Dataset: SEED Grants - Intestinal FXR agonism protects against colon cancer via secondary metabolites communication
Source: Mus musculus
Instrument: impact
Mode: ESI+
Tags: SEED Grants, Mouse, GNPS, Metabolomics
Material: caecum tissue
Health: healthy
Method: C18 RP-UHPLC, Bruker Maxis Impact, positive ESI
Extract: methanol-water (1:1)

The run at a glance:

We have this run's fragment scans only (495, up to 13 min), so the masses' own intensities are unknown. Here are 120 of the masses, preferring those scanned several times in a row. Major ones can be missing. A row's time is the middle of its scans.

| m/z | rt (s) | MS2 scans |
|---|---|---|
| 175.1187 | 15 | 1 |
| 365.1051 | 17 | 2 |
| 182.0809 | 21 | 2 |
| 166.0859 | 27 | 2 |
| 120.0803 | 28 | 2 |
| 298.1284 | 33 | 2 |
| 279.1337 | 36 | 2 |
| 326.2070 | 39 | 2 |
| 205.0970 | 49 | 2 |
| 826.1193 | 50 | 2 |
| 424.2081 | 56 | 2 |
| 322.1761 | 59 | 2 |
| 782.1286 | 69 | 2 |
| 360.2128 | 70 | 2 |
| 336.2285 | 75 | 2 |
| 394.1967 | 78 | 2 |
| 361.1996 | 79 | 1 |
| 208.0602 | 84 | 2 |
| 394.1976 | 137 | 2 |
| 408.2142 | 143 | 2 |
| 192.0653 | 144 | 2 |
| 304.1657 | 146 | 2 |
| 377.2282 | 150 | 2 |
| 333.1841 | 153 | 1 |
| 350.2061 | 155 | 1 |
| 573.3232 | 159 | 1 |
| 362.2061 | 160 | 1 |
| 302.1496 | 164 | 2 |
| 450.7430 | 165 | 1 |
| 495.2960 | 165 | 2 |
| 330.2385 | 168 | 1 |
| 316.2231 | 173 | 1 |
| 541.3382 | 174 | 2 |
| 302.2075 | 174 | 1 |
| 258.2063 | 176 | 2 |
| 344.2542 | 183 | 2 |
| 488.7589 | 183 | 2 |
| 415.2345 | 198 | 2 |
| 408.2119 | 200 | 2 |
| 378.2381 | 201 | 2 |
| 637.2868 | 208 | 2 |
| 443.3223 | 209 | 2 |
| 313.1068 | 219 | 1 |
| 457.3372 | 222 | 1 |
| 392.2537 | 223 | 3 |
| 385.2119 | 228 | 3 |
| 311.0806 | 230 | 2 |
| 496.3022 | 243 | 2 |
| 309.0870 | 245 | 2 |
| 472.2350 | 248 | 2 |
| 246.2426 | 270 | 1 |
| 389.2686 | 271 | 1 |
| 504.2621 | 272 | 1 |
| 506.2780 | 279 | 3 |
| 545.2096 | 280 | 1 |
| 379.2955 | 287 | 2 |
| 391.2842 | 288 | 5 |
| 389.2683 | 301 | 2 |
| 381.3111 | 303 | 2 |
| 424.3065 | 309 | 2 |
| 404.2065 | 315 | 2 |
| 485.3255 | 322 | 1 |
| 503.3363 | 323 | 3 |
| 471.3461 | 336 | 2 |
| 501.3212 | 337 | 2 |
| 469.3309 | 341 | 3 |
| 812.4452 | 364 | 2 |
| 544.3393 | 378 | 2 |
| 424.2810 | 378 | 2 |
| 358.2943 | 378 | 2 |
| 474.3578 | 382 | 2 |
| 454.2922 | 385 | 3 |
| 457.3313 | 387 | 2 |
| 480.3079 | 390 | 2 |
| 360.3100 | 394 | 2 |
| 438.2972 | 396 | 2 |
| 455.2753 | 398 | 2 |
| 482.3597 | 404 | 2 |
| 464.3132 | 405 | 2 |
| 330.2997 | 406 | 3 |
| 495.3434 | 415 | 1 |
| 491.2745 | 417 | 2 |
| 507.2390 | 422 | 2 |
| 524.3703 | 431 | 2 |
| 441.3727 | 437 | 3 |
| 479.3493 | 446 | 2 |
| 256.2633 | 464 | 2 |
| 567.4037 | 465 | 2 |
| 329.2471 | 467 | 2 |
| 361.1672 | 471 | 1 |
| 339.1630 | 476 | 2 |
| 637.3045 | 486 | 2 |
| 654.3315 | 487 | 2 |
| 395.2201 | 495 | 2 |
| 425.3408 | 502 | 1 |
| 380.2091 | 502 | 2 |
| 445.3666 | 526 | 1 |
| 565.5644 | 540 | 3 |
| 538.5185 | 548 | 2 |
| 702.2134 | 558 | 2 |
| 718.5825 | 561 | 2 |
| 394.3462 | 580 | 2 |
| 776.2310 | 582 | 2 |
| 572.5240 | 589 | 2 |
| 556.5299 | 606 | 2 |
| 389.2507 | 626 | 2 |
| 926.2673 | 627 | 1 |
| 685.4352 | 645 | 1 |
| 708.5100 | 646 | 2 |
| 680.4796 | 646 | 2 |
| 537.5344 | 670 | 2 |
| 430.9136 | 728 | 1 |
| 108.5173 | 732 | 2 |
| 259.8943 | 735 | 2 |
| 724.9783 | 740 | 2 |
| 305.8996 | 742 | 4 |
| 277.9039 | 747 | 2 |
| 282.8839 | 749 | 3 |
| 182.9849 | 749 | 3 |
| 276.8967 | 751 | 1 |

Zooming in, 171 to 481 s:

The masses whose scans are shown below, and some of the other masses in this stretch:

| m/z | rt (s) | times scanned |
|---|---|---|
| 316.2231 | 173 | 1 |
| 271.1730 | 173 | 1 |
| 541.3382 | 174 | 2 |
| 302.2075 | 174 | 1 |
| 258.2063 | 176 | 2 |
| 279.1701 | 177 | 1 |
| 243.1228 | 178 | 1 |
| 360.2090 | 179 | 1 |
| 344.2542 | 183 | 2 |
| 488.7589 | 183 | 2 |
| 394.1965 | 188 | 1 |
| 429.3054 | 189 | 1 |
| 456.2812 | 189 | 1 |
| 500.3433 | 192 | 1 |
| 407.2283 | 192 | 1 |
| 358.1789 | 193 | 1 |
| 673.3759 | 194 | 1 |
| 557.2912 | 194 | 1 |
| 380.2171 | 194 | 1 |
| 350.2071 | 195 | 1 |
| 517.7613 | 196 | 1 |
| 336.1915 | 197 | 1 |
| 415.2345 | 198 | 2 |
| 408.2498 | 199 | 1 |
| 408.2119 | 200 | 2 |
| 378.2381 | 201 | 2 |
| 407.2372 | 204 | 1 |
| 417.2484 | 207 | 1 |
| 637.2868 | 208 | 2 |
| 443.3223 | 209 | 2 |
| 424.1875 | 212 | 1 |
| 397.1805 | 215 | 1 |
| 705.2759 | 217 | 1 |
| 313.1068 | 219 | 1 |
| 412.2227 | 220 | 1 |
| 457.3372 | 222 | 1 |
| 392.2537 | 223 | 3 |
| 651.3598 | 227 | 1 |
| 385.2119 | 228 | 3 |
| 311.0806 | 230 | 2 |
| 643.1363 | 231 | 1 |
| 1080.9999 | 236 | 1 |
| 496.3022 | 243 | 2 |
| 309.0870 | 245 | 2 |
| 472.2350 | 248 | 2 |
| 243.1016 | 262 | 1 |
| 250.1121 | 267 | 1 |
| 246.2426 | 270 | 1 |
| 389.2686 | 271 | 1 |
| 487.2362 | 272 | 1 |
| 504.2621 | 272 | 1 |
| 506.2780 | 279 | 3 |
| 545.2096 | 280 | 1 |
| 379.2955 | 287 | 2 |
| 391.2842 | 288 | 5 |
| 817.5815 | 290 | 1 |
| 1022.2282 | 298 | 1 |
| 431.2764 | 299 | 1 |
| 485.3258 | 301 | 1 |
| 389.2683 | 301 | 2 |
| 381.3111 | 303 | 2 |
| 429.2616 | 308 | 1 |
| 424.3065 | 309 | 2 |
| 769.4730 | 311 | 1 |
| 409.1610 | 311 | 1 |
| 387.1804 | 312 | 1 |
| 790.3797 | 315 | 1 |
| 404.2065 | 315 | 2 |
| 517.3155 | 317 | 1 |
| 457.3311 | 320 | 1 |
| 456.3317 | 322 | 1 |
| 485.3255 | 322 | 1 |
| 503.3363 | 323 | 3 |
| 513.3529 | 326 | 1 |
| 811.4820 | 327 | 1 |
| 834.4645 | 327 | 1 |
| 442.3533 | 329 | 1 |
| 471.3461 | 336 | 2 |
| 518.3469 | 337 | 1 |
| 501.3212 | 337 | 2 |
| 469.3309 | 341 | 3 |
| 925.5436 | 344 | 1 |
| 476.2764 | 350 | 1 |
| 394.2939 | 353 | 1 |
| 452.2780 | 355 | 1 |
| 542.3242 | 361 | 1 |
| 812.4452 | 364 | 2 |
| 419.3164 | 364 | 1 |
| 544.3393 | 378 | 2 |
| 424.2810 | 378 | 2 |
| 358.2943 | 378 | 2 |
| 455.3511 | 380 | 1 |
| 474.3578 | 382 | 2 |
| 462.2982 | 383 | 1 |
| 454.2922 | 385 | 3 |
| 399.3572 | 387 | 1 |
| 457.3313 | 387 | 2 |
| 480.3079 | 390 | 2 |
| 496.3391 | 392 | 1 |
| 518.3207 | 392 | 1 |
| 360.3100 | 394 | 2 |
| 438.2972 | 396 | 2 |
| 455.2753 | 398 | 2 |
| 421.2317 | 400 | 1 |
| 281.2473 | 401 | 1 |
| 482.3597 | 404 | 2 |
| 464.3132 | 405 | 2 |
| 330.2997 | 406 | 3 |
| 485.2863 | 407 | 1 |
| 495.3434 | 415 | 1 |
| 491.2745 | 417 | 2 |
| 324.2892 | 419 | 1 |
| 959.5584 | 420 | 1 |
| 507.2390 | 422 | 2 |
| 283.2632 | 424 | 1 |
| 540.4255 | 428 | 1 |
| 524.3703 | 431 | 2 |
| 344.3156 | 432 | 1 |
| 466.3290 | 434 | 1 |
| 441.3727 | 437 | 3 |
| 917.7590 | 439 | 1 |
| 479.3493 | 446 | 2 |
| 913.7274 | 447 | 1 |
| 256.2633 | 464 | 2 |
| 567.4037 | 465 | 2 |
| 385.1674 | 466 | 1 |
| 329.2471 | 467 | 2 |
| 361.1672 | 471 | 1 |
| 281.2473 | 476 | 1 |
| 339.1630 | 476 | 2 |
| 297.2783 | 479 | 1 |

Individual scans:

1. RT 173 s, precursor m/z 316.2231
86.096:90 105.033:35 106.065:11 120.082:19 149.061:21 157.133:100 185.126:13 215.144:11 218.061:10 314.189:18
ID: Likely formula C15H29N3O4 ([M+H]+, ion C15H30N3O4+). A better scan would help confirm this. Confidence 0.92.
Fragment ions: m/z 86.096 C5H12N+; m/z 105.033 C7H5O+; m/z 106.065 C7H8N+; m/z 157.133 C8H17N2O+ (loss of C7H13NO3)

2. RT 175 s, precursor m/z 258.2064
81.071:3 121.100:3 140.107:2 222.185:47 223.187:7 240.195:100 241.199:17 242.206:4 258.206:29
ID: Likely formula C14H27NO3 ([M+H]+, ion C14H28NO3+). Confidence 0.92.
Candidates for C14H27NO3 [M+H]+, with the chance of each: CC1NC(CCCCCCCC(=O)O)CCC1O, p=21%; other, p=79%
Fragment ions: m/z 222.185 C14H24NO+ (loss of 2 H2O); m/z 240.195 C14H26NO2+ (loss of H2O); m/z 258.206 precursor

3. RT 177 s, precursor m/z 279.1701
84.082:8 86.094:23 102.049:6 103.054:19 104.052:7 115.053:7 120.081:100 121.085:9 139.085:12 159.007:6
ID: Likely formula C15H22N2O3 ([M+H]+, ion C15H23N2O3+). Confidence 0.92. Likely class: Carboxylic acids and derivatives.
Fragment ions: m/z 103.054 C8H7+ (loss of C7H16N2O3); m/z 120.081 C8H10N+ (loss of C7H13NO3); m/z 139.085 C7H11N2O+ (loss of C8H12O2)

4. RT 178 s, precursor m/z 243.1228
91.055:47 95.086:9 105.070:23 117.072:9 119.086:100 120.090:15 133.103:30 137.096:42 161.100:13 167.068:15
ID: Composition C12H19O5+; not identified further. This ion alone may not settle the call. Confidence 0.95.
Fragment ions: m/z 91.055 C7H7+ (loss of C5H12O5); m/z 95.086 C7H11+ (loss of C5H8O5); m/z 105.070 C8H9+ (loss of C4H10O5); m/z 119.086 C9H11+ (loss of C3H8O5); m/z 137.096 C9H13O+ (loss of C3H6O4)

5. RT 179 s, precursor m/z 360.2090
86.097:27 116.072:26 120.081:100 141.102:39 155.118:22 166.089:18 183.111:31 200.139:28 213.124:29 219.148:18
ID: Fragments with one fitting formula: 155.118 C8H15N2O+, 141.102 C7H13N2O+, 120.081 C8H10N+. Possible markers: 120.081 (phenylalanine immonium).

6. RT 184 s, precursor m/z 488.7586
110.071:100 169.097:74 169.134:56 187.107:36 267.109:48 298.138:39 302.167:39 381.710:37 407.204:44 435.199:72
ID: Fragments with one fitting formula: 169.097 C8H13N2O2+, 110.071 C5H8N3+. Possible markers: 110.071 (histidine immonium).

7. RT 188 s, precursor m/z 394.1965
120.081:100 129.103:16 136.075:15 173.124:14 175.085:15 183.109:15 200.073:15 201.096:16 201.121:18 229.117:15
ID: Likely formula C19H27N3O6 ([M+H]+, ion C19H28N3O6+). Confidence 0.76.
Candidates for C19H27N3O6 [M+H]+, with the chance of each: Asp-Leu-Phe, CC(C)CC(NC(=O)C(N)CC(=O)O)C(=O)NC(Cc1ccccc1)C(=O)O, p=8%; Phe-Asp-Leu, CC(C)CC(NC(=O)C(CC(=O)O)NC(=O)C(N)Cc1ccccc1)C(=O)O, p=4%; Leu-Phe-Asp, CC(C)CC(N)C(=O)NC(Cc1ccccc1)C(=O)NC(CC(=O)O)C(=O)O, p=4%; other, p=84%
Fragment ions: m/z 120.081 C8H10N+; m/z 129.103 C6H13N2O+; m/z 136.075 C8H10NO+

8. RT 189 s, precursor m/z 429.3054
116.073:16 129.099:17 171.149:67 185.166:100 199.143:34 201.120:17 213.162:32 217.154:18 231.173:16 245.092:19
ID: Fragments with one fitting formula: 171.149 C9H19N2O+.

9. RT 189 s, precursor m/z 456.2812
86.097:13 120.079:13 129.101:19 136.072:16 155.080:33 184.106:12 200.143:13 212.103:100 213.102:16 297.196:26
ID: Tentative composition C21H38N5O6+. Confidence 0.52.
Fragment ions: m/z 86.097 C5H12N+; m/z 129.101 C6H13N2O+; m/z 136.072 C3H10N3O3+; m/z 155.080 C7H11N2O2+; m/z 200.143 C14H18N+; m/z 212.103 C9H14N3O3+; m/z 213.102 C13H13N2O+; m/z 297.196 C19H25N2O+

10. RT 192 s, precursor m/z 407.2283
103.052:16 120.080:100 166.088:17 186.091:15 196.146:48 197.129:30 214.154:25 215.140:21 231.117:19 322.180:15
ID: Likely formula C20H30N4O5 ([M+H]+, ion C20H31N4O5+). Confidence 0.76.
Candidates for C20H30N4O5 [M+H]+, with the chance of each: Phe-Gln-Leu, CC(C)CC(NC(=O)C(CCC(N)=O)NC(=O)C(N)Cc1ccccc1)C(=O)O, p=5%; Phe-Leu-Gln, CC(C)CC(NC(=O)C(N)Cc1ccccc1)C(=O)NC(CCC(N)=O)C(=O)O, p=5%; other, p=90%
Fragment ions: m/z 120.080 C8H10N+; m/z 186.091 C12H12NO+; m/z 197.129 C10H17N2O2+; m/z 214.154 C10H20N3O2+ (loss of C10H11NO3); m/z 231.117 C18H15+

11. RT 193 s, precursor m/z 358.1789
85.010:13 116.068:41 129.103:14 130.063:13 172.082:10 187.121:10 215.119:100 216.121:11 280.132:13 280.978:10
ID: Losses from the precursor: C6H6 to 280.132.

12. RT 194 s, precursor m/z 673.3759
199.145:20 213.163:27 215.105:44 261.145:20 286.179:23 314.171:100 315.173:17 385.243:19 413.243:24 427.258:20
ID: Not annotated.

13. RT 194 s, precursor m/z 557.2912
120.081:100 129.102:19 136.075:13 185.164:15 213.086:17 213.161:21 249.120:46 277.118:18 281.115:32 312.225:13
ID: Fragments with one fitting formula: 136.075 C8H10NO+, 129.102 C6H13N2O+, 120.081 C8H10N+. Possible markers: 120.081 (phenylalanine immonium).

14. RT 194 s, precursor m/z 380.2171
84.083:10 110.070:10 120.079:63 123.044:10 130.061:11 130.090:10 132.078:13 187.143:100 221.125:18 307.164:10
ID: Tentative composition C19H30N3O5+. Confidence 0.61.
Candidates for C19H29N3O5 [M+H]+, with the chance of each: Thr-Leu-Phe, CC(C)CC(NC(=O)C(N)C(C)O)C(=O)NC(Cc1ccccc1)C(=O)O, p=23%; Thr-Ile-Phe, CCC(C)C(NC(=O)C(N)C(C)O)C(=O)NC(Cc1ccccc1)C(=O)O, p=8%; other, p=69%
Fragment ions: m/z 123.044 C7H7O2+; m/z 130.061 C4H8N3O2+; m/z 187.143 C9H19N2O2+ (loss of C10H11NO3); m/z 307.164 C16H23N2O4+ (loss of C3H7NO)

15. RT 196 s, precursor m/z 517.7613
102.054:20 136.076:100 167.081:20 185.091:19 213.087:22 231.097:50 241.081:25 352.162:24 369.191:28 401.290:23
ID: Fragments with one fitting formula: 167.081 C8H11N2O2+, 102.054 C4H8NO2+.

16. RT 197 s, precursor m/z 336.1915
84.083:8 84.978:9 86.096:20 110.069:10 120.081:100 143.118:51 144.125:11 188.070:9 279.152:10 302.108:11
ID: Likely formula C17H25N3O4 ([M+H]+, ion C17H26N3O4+). Confidence 0.92.
Candidates for C17H25N3O4 [M+H]+, with the chance of each: Gly-Leu-Phe, CC(C)CC(NC(=O)CN)C(=O)NC(Cc1ccccc1)C(=O)O, p=34%; Leu-Gly-Phe, CC(C)CC(N)C(=O)NCC(=O)NC(Cc1ccccc1)C(=O)O, p=8%; Leu-Phe-Gly, CC(C)CC(N)C(=O)NC(Cc1ccccc1)C(=O)NCC(=O)O, p=5%; Gly-Ile-Phe, CCC(C)C(NC(=O)CN)C(=O)NC(Cc1ccccc1)C(=O)O, p=4%; Phe-Gly-Ile, CCC(C)C(NC(=O)CNC(=O)C(N)Cc1ccccc1)C(=O)O, p=4%; other, p=45%
Fragment ions: m/z 86.096 C5H12N+; m/z 120.081 C8H10N+; m/z 143.118 C7H15N2O+ (loss of C10H11NO3); m/z 188.070 C11H10NO2+ (loss of C6H16N2O2)

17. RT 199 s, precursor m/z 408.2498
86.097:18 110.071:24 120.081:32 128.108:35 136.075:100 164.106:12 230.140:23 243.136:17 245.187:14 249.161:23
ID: Likely formula C21H33N3O5 ([M+H]+, ion C21H34N3O5+). A better scan would help confirm this. Confidence 0.71.
Candidates for C21H33N3O5 [M+H]+, with the chance of each: Tyr-Leu-Leu, CC(C)CC(NC(=O)C(CC(C)C)NC(=O)C(N)Cc1ccc(O)cc1)C(=O)O, p=19%; Neurotensin 11-13, CCC(C)C(NC(=O)C(N)Cc1ccc(O)cc1)C(=O)NC(CC(C)C)C(=O)O, p=7%; Tyr-Ile-Ile, CCC(C)C(NC(=O)C(NC(=O)C(N)Cc1ccc(O)cc1)C(C)CC)C(=O)O, p=6%; Leu-Tyr-Ile, CCC(C)C(NC(=O)C(Cc1ccc(O)cc1)NC(=O)C(N)CC(C)C)C(=O)O, p=6%; Tyr-Leu-Ile, CCC(C)C(NC(=O)C(CC(C)C)NC(=O)C(N)Cc1ccc(O)cc1)C(=O)O, p=6%; other, p=56%
Fragment ions: m/z 86.097 C5H12N+; m/z 110.071 C5H8N3+; m/z 120.081 C8H10N+; m/z 136.075 C8H10NO+; m/z 164.106 C10H14NO+; m/z 230.140 C14H18N2O+•; m/z 243.136 C14H17N3O+•; m/z 245.187 C15H23N3+•

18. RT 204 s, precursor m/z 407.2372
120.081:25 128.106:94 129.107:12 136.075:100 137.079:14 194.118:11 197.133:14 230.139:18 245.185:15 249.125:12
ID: Likely formula C18H34N2O8 ([M+H]+, ion C18H35N2O8+). A better scan would help confirm this. Confidence 0.82.
Fragment ions: m/z 120.081 C8H10N+; m/z 128.106 C7H14NO+; m/z 136.075 C8H10NO+; m/z 194.118 C11H16NO2+; m/z 245.185 C12H25N2O3+ (loss of C6H10O5)

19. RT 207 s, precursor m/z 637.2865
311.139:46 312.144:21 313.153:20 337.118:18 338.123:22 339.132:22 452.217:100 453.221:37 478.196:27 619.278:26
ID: Likely formula C33H40N4O9 ([M+H]+, ion C33H41N4O9+). Confidence 0.94.
Candidates for C33H40N4O9 [M+H]+, with the chance of each: CC1=C(CCC(=O)O)C(=Cc2[nH]c(CC3NC(=O)C(C(O)CO)=C3C)c(C)c2CCC(=O)O)N=C1C=C1NC(=O)C(C)=C1CCO (in silico), p=6%; Cc1c(C=O)[nH]c(Cc2[nH]c3c(c2C)C(=O)C(C(=O)O)C3c2[nH]c(CC3NC(=O)C(CO)C3C)c(C)c2CCC(=O)O)c1CCO (in silico), p=4%; other, p=90%
Fragment ions: m/z 311.139 C18H19N2O3+; m/z 313.153 C18H21N2O3+; m/z 337.118 C19H17N2O4+; m/z 338.123 C16H20NO7+; m/z 339.132 C19H19N2O4+; m/z 452.217 C25H30N3O5+ (loss of C8H11NO4); m/z 478.196 C26H28N3O6+ (loss of C7H13NO3)

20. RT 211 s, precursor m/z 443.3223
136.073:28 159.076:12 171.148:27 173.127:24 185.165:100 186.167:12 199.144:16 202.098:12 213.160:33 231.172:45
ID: Tentative composition C22H43N4O5+. Confidence 0.64.
Fragment ions: m/z 159.076 C6H11N2O3+; m/z 171.148 C9H19N2O+; m/z 173.127 C8H17N2O2+; m/z 185.165 C10H21N2O+; m/z 199.144 C10H19N2O2+; m/z 202.098 C13H14O2+•; m/z 231.172 C14H21N3+•

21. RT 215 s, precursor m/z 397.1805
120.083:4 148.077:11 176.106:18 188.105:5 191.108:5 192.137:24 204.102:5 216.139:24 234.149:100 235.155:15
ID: Tentative composition C19H29N2O5S+. Confidence 0.81. Likely class: Carboxylic acids and derivatives.
Fragment ions: m/z 176.106 C11H14NO+; m/z 204.102 C12H14NO2+ (loss of C7H15NO3S); m/z 234.149 C14H20NO2+ (loss of C5H9NO3S); m/z 235.155 C14H21NO2+•

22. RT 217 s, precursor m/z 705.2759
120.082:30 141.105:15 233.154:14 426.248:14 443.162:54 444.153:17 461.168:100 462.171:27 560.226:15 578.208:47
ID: Not annotated.

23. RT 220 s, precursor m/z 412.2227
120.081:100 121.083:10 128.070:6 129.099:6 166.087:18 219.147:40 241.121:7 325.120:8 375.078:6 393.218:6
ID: Tentative composition C23H30N3O4+. Confidence 0.66.
Candidates for C23H29N3O4 [M+H]+, with the chance of each: Val-Phe-Phe, CC(C)C(N)C(=O)NC(Cc1ccccc1)C(=O)NC(Cc1ccccc1)C(=O)O, p=21%; Phe-Val-Phe, CC(C)C(NC(=O)C(N)Cc1ccccc1)C(=O)NC(Cc1ccccc1)C(=O)O, p=10%; other, p=69%
Fragment ions: m/z 120.081 C8H10N+; m/z 128.070 C6H10NO2+; m/z 241.121 C16H17O2+ (loss of C7H13N3O2)

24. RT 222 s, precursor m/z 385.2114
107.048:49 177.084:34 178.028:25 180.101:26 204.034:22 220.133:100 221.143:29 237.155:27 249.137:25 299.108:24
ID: Tentative composition C22H29N2O4+.

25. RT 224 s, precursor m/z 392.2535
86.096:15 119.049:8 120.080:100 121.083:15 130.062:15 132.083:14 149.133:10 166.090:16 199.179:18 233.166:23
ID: Tentative composition C21H34N3O4+. Confidence 0.63.
Candidates for C21H33N3O4 [M+H]+, with the chance of each: Phe-Leu-Leu, CC(C)CC(NC(=O)C(CC(C)C)NC(=O)C(N)Cc1ccccc1)C(=O)O, p=7%; Ile-Phe-Leu, CCC(C)C(N)C(=O)NC(Cc1ccccc1)C(=O)NC(CC(C)C)C(=O)O, p=7%; Leu-Leu-Phe, CC(C)CC(N)C(=O)NC(CC(C)C)C(=O)NC(Cc1ccccc1)C(=O)O, p=5%; Leu-Phe-Leu, CC(C)CC(N)C(=O)NC(Cc1ccccc1)C(=O)NC(CC(C)C)C(=O)O, p=5%; Ile-Phe-Ile, CCC(C)C(N)C(=O)NC(Cc1ccccc1)C(=O)NC(C(=O)O)C(C)CC, p=4%; other, p=72%
Fragment ions: m/z 86.096 C5H12N+; m/z 119.049 C8H7O+; m/z 120.080 C8H10N+; m/z 149.133 C11H17+

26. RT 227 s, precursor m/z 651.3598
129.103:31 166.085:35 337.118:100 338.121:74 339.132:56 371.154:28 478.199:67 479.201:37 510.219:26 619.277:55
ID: Unassigned.

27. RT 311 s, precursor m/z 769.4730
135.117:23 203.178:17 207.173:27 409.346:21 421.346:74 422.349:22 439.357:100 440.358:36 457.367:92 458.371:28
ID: Likely formula C41H68O13 ([M+H]+, ion C41H69O13+). Confidence 0.88. Likely class: Prenol lipids.
Fragment ions: m/z 135.117 C10H15+; m/z 207.173 C14H23O+; m/z 409.346 C29H45O+; m/z 421.346 C30H45O+; m/z 439.357 C30H47O2+; m/z 457.367 C30H49O3+

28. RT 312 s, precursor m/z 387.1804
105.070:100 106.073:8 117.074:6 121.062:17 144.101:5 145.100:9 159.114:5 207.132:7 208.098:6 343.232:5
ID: [M+H]+ of C22H26O6, probably Cc1ccc(C2OC3COC(c4ccc(C)cc4)OC3C(C(O)CO)O2)cc1. Confidence 0.70.
Candidates for C22H26O6 [M+H]+, with the chance of each: Cc1ccc(C2OC3COC(c4ccc(C)cc4)OC3C(C(O)CO)O2)cc1, p=70%; other, p=30%
Fragment ions: m/z 105.070 C8H9+

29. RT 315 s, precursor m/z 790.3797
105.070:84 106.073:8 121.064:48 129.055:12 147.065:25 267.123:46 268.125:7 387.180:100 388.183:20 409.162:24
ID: Elutes with scan 28, and together they fit one molecule, C22H26O6, as [M+H]+ there and [2M+NH4]+ here. The ion is then C44H56NO12+.
Fragment ions: m/z 105.070 C8H9+; m/z 121.064 C8H9O+; m/z 129.055 C6H9O3+; m/z 147.065 C6H11O4+; m/z 267.123 C14H19O5+; m/z 387.180 C22H27O6+; m/z 409.162 C24H25O6+

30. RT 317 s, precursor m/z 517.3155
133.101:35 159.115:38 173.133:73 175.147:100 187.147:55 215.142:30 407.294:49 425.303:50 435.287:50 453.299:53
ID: Likely formula C30H44O7 ([M+H]+, ion C30H45O7+). Confidence 0.94. Likely class: Prenol lipids.
Fragment ions: m/z 133.101 C10H13+; m/z 173.133 C13H17+; m/z 175.147 C13H19+; m/z 187.147 C14H19+; m/z 215.142 C15H19O+; m/z 407.294 C28H39O2+ (loss of C2H6O5); m/z 425.303 C28H41O3+ (loss of C2H4O4); m/z 435.287 C29H39O3+; m/z 453.299 C29H41O4+ (loss of CH2O2 + H2O)

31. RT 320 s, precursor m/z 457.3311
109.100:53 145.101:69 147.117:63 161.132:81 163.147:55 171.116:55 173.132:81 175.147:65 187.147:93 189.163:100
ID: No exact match. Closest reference: arjunic acid, CC1(C)CCC2(C(=O)O)CCC3(C)C(=CCC4C5(C)CC(O)C(O)C(C)(C)C5CCC43C)C2C1O ([M+H-H2O]+ 471.3469), shifted by -14.0157 (-CH2). Ion formula C29H45O4+. The formula is firmer than the structure.
Fragment ions: m/z 109.100 C8H13+; m/z 145.101 C11H13+; m/z 147.117 C11H15+; m/z 161.132 C12H17+; m/z 163.147 C12H19+; m/z 171.116 C13H15+; m/z 173.132 C13H17+; m/z 175.147 C13H19+; m/z 187.147 C14H19+; m/z 189.163 C14H21+

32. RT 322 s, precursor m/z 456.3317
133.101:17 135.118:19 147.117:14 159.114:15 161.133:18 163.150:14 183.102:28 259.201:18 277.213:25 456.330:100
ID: Tentative composition C25H46NO6+.

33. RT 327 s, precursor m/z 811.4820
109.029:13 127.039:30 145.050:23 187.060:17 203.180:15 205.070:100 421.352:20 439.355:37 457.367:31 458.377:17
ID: Fragments with one fitting formula: 145.050 C7H5N4+, 127.039 C6H7O3+.

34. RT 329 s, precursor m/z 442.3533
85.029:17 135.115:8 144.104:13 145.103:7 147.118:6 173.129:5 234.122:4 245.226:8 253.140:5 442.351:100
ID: No annotation.

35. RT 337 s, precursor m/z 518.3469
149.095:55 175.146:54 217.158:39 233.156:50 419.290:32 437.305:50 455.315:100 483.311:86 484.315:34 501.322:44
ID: Likely formula C30H44O6 ([M+NH4]+, ion C30H48NO6+). Confidence 0.95.
Fragment ions: m/z 149.095 C10H13O+; m/z 217.158 C15H21O+; m/z 437.305 C29H41O3+; m/z 455.315 C29H43O4+ (loss of CH5NO2); m/z 483.311 C30H43O5+ (loss of H2O + NH3); m/z 501.322 C30H45O6+ (loss of NH3)

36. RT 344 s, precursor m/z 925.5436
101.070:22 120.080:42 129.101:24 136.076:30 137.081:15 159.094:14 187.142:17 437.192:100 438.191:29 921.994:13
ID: Fragments with one fitting formula: 101.070 C4H9N2O+.

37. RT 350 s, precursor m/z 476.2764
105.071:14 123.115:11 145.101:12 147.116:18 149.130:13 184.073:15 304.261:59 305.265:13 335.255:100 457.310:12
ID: Tentative composition C23H43NO7P+.

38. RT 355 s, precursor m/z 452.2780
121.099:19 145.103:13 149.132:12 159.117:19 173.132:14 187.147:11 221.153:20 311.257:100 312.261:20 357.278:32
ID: lysophosphatidylethanolamine; LPE 16:1; C21H42NO7P; [M+H]+.
Fragment ions: m/z 149.132 C11H17+; m/z 159.117 C12H15+; m/z 173.132 C13H17+; m/z 187.147 C14H19+; m/z 221.153 C14H21O2+; m/z 311.257 C19H35O3+ (loss of C2H8NO4P)

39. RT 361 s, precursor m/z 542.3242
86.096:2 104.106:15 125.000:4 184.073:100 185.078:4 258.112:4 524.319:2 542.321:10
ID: [M+H]+ of LPC 20:5, C28H48NO7P (rule-based lipid annotation).
Fragment ions: m/z 104.106 C5H14NO+; m/z 125.000 C2H6O4P+; m/z 184.073 C5H15NO4P+; m/z 258.112 C15H16NO3+; m/z 542.321 precursor

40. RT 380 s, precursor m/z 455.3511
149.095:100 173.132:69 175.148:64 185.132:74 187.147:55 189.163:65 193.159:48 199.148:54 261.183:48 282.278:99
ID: Composition C30H47O3+; not identified further. Confidence 1.00.
Fragment ions: m/z 149.095 C10H13O+; m/z 173.132 C13H17+; m/z 175.148 C13H19+; m/z 185.132 C14H17+; m/z 187.147 C14H19+; m/z 189.163 C14H21+; m/z 193.159 C13H21O+; m/z 199.148 C15H19+

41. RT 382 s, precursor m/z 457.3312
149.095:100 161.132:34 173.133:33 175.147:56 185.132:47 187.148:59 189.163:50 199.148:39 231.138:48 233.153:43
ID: Composition C29H45O4+; not identified further. Confidence 1.00.
Fragment ions: m/z 149.095 C10H13O+; m/z 161.132 C12H17+; m/z 173.133 C13H17+; m/z 175.147 C13H19+; m/z 185.132 C14H17+; m/z 187.148 C14H19+; m/z 189.163 C14H21+; m/z 199.148 C15H19+; m/z 231.138 C15H19O2+; m/z 233.153 C15H21O2+

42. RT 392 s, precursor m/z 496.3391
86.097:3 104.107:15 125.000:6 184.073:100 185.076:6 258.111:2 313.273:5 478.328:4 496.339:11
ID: Fragments are those of a lysophosphatidylcholine. Mass fits LPC 16:0, C24H50NO7P, as [M+H]+.
Fragment ions: m/z 104.107 C5H14NO+; m/z 125.000 C2H6O4P+; m/z 184.073 C5H15NO4P+; m/z 313.273 C19H37O3+ (loss of C5H14NO4P); m/z 478.328 C24H49NO6P+ (loss of H2O); m/z 496.339 precursor

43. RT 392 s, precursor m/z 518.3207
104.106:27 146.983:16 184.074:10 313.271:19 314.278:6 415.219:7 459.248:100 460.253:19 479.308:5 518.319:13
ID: Elutes with scan 42, and the two masses fit one molecule, C24H50NO7P, as [M+H]+ there and [M+Na]+ here. [M+Na]+ of LPC 16:0, C24H50NO7P. Confidence 0.93.
Fragment ions: m/z 104.106 C5H14NO+; m/z 459.248 C21H41NaO7P+ (loss of C3H9N); m/z 479.308 C22H49NaO7P+ (loss of C2HN); m/z 518.319 precursor

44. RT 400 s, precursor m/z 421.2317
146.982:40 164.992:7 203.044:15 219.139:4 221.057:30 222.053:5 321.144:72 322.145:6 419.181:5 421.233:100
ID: Likely formula C18H39O7P ([M+Na]+, ion C18H39NaO7P+). Confidence 0.94.
Candidates for C18H39O7P [M+Na]+, with the chance of each: Tri(butoxyethyl)phosphate, CCCCOCCOP(=O)(OCCOCCCC)OCCOCCCC, p=16%; other, p=84%
Fragment ions: m/z 146.982 C2H5NaO4P+; m/z 164.992 C2H7NaO5P+; m/z 203.044 C6H13NaO4P+; m/z 321.144 C12H27NaO6P+ (loss of C6H12O); m/z 421.233 precursor

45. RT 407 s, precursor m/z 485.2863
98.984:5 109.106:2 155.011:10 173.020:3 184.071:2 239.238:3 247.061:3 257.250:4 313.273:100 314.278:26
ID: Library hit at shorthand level: LPG 16:0 | C22H45O9P | [M+H]+.
Fragment ions: m/z 155.011 C3H8O5P+; m/z 173.020 C3H10O6P+; m/z 313.273 C19H37O3+ (loss of C3H9O6P)

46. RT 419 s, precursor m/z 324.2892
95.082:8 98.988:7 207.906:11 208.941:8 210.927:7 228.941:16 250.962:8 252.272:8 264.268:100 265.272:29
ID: Composition C20H38NO2+; not identified further. Confidence 0.99.
Fragment ions: m/z 264.268 C18H34N+ (loss of C2H4O2)

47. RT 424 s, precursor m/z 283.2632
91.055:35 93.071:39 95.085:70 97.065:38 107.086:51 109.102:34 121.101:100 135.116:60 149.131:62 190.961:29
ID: Composition C18H35O2+; not identified further. This ion alone may not settle the call. Confidence 0.98.
Fragment ions: m/z 91.055 C7H7+; m/z 95.085 C7H11+ (loss of C11H24O2); m/z 97.065 C6H9O+ (loss of C12H26O); m/z 107.086 C8H11+; m/z 121.101 C9H13+; m/z 135.116 C10H15+; m/z 149.131 C11H17+

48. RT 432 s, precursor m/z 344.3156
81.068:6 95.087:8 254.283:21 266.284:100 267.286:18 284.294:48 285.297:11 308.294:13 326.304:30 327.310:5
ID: [M+H]+ of Cer 20:0;O2, C20H41NO3. Confidence 0.92.
Fragment ions: m/z 254.283 C17H36N+ (loss of C3H6O3); m/z 266.284 C18H36N+ (loss of C2H6O3); m/z 284.294 C18H38NO+ (loss of C2H4O2); m/z 308.294 C20H38NO+ (loss of 2 H2O); m/z 326.304 C20H40NO2+ (loss of H2O)

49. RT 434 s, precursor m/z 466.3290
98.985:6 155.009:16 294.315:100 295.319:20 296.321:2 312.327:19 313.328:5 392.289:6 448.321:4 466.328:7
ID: [M+H]+ of LPE O-18:1, C23H48NO6P; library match, given at the level the spectrum supports.
Fragment ions: m/z 155.009 C3H8O5P+; m/z 294.315 C20H40N+ (loss of C3H9O6P); m/z 466.328 precursor

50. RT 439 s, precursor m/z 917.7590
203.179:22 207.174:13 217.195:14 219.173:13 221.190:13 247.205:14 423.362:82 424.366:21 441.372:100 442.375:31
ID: Composition C60H101O6+; not identified further. Confidence 0.97. Likely class: Prenol lipids.
Fragment ions: m/z 203.179 C15H23+; m/z 207.174 C14H23O+; m/z 217.195 C16H25+; m/z 219.173 C15H23O+; m/z 221.190 C15H25O+; m/z 247.205 C17H27O+; m/z 423.362 C30H47O+; m/z 441.372 C30H49O2+

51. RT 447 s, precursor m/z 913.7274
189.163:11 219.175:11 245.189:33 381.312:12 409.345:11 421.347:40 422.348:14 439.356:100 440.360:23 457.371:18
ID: Composition C60H97O6+; not identified further. Confidence 0.93. Likely class: Prenol lipids.
Fragment ions: m/z 189.163 C14H21+; m/z 245.189 C17H25O+; m/z 409.345 C29H45O+; m/z 421.347 C30H45O+; m/z 439.356 C30H47O2+

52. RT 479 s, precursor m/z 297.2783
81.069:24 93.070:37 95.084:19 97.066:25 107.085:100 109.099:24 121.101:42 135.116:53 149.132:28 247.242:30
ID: Composition C19H37O2+; not identified further. Confidence 1.00.
Fragment ions: m/z 81.069 C6H9+; m/z 93.070 C7H9+; m/z 107.085 C8H11+; m/z 121.101 C9H13+; m/z 135.116 C10H15+; m/z 149.132 C11H17+

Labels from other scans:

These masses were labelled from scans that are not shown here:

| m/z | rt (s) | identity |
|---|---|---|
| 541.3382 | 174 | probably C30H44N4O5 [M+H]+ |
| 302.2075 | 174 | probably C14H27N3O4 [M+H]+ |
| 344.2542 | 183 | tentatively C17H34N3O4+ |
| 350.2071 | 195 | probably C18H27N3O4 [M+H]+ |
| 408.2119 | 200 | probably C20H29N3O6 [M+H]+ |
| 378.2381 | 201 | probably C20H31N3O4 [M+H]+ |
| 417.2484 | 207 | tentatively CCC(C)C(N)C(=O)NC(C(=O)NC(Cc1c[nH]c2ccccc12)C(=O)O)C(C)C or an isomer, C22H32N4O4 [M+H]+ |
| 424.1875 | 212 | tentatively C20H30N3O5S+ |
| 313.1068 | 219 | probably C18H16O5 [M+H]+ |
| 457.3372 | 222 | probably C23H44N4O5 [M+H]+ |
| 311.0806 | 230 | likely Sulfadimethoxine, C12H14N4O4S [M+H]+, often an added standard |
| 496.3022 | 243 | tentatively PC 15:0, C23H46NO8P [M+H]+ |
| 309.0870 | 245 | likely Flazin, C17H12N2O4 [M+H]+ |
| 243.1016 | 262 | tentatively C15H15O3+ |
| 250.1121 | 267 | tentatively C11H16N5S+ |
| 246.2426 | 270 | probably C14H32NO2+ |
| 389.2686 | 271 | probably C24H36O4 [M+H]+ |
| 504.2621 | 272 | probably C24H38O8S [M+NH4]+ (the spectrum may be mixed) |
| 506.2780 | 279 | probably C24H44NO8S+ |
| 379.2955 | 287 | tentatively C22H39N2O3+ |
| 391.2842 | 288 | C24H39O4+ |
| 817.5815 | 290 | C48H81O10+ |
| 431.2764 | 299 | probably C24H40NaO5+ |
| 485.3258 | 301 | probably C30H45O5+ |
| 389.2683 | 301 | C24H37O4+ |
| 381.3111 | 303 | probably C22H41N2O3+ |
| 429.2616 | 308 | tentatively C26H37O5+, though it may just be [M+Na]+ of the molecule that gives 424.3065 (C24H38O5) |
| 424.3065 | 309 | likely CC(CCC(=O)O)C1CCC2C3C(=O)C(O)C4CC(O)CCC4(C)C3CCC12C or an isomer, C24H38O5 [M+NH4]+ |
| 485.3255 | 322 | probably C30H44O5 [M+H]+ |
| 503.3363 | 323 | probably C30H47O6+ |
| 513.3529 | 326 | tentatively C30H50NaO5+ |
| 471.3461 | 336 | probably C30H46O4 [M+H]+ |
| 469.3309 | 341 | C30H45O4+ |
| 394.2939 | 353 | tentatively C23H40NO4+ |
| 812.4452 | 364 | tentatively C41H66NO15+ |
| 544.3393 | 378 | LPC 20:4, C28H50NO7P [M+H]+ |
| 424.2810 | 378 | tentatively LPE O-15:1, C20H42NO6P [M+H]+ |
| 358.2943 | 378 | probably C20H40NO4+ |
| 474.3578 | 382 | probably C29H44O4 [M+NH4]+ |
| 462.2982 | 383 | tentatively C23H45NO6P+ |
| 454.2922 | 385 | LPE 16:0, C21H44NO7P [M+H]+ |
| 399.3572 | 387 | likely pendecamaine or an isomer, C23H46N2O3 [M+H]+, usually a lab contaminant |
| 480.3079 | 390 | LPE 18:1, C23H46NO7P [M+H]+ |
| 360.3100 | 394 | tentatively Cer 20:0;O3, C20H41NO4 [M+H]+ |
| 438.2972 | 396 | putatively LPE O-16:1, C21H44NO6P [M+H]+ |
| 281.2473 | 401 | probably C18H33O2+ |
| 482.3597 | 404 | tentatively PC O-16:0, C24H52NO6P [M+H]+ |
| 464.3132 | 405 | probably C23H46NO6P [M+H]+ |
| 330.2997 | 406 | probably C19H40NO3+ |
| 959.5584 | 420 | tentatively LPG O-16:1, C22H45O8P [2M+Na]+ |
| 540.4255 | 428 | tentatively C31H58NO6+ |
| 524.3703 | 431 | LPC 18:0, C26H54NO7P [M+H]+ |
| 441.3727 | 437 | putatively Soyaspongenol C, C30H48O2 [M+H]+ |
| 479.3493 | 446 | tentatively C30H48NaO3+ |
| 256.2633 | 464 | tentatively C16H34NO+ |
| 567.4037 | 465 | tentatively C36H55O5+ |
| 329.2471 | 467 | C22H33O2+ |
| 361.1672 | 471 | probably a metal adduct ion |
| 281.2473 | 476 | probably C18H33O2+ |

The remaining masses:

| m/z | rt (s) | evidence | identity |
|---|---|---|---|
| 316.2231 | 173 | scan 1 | probably C15H29N3O4 [M+H]+ |
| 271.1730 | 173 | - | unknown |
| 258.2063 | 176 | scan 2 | probably C14H27NO3 [M+H]+ |
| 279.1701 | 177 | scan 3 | probably C15H22N2O3 [M+H]+ |
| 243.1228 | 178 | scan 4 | probably C12H19O5+ |
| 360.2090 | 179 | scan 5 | unknown |
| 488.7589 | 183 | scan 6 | unknown |
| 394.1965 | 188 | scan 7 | probably C19H27N3O6 [M+H]+ |
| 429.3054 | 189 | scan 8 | unknown |
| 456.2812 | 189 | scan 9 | tentatively C21H38N5O6+ |
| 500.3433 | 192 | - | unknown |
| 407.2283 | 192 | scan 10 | probably C20H30N4O5 [M+H]+ |
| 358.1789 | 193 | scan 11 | unknown |
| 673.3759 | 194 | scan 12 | unknown |
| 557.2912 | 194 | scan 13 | unknown |
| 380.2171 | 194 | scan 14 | tentatively C19H30N3O5+ |
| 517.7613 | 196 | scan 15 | unknown |
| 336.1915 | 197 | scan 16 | probably C17H25N3O4 [M+H]+ |
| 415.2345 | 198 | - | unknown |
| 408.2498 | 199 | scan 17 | probably C21H33N3O5 [M+H]+ |
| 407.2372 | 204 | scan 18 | probably C18H34N2O8 [M+H]+ |
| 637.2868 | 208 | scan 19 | probably C33H40N4O9 [M+H]+ |
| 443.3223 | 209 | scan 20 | tentatively C22H43N4O5+ |
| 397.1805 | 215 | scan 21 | tentatively C19H29N2O5S+ |
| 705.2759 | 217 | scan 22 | unknown |
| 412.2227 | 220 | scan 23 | tentatively C23H30N3O4+ |
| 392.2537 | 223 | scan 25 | tentatively C21H34N3O4+ |
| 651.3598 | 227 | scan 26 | unknown |
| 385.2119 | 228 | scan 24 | tentatively C22H29N2O4+ |
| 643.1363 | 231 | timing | probably [2M+Na]+ of the molecule that gives 311.0806 (likely Sulfadimethoxine), often an added standard |
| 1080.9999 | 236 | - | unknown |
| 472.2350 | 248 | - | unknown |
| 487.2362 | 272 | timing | probably [M+H]+ of the molecule that gives 504.2621 (C24H38O8S) |
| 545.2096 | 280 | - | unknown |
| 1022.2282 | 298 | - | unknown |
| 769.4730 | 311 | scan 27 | probably C41H68O13 [M+H]+ |
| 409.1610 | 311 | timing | probably [M+Na]+ of the molecule that gives 387.1804 (C22H26O6) |
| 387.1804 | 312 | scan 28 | likely Cc1ccc(C2OC3COC(c4ccc(C)cc4)OC3C(C(O)CO)O2)cc1, C22H26O6 [M+H]+ |
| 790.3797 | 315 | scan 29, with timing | probably [2M+NH4]+ of the molecule that gives 387.1804 (C22H26O6) |
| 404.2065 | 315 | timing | probably [M+NH4]+ of the molecule that gives 387.1804 (C22H26O6) |
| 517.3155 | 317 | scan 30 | probably C30H44O7 [M+H]+ |
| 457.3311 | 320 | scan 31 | C29H45O4+ |
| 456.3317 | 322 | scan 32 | tentatively C25H46NO6+ |
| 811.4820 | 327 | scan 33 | unknown |
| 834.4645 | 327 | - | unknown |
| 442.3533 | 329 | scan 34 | unknown |
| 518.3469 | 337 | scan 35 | probably C30H44O6 [M+NH4]+ |
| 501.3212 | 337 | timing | probably [M+H]+ of the molecule that gives 518.3469 (C30H44O6) |
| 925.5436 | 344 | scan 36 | unknown |
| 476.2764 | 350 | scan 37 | tentatively C23H43NO7P+ |
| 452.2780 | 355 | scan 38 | LPE 16:1, C21H42NO7P [M+H]+ |
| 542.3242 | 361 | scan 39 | LPC 20:5, C28H48NO7P [M+H]+ |
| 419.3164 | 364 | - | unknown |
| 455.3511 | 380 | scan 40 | C30H47O3+ |
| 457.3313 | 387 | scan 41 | C29H45O4+ |
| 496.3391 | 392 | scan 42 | LPC 16:0, C24H50NO7P [M+H]+ |
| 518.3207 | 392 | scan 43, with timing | probably [M+Na]+ of the molecule that gives 496.3391 (LPC 16:0) |
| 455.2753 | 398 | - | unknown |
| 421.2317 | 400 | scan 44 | probably C18H39O7P [M+Na]+ |
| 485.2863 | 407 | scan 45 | putatively LPG 16:0, C22H45O9P [M+H]+ |
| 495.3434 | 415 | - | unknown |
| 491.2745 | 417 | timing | probably [M+Na]+ of the molecule that gives 959.5584 (tentatively LPG O-16:1) |
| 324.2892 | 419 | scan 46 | C20H38NO2+ |
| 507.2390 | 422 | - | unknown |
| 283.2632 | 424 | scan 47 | probably C18H35O2+ |
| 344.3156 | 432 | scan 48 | Cer 20:0;O2, C20H41NO3 [M+H]+ |
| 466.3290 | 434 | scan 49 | putatively LPE O-18:1, C23H48NO6P [M+H]+ |
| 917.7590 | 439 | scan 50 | C60H101O6+ |
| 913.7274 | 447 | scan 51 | C60H97O6+ |
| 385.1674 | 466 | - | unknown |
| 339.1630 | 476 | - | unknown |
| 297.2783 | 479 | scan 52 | C19H37O2+ |

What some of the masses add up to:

- At 230 s, 2 masses probably come from one molecule, likely Sulfadimethoxine (C12H14N4O4S), often an added standard: 311.0806 [M+H]+ and 643.1363 [2M+Na]+.
- At 272 s, 2 masses probably come from one molecule, C24H38O8S: 504.2621 [M+NH4]+ and 487.2362 [M+H]+.
- At 312 s, 4 masses probably come from one molecule, likely Cc1ccc(C2OC3COC(c4ccc(C)cc4)OC3C(C(O)CO)O2)cc1 (C22H26O6): 387.1804 [M+H]+, 409.1610 [M+Na]+, 404.2065 [M+NH4]+ and 790.3797 [2M+NH4]+.
- At 337 s, 2 masses probably come from one molecule, C30H44O6: 518.3469 [M+NH4]+ and 501.3212 [M+H]+.
- At 392 s, 2 masses probably come from one molecule, LPC 16:0 (C24H50NO7P): 496.3391 [M+H]+ and 518.3207 [M+Na]+.
- At 420 s, 2 masses probably come from one molecule, tentatively LPG O-16:1 (C22H45O8P): 959.5584 [2M+Na]+ and 491.2745 [M+Na]+.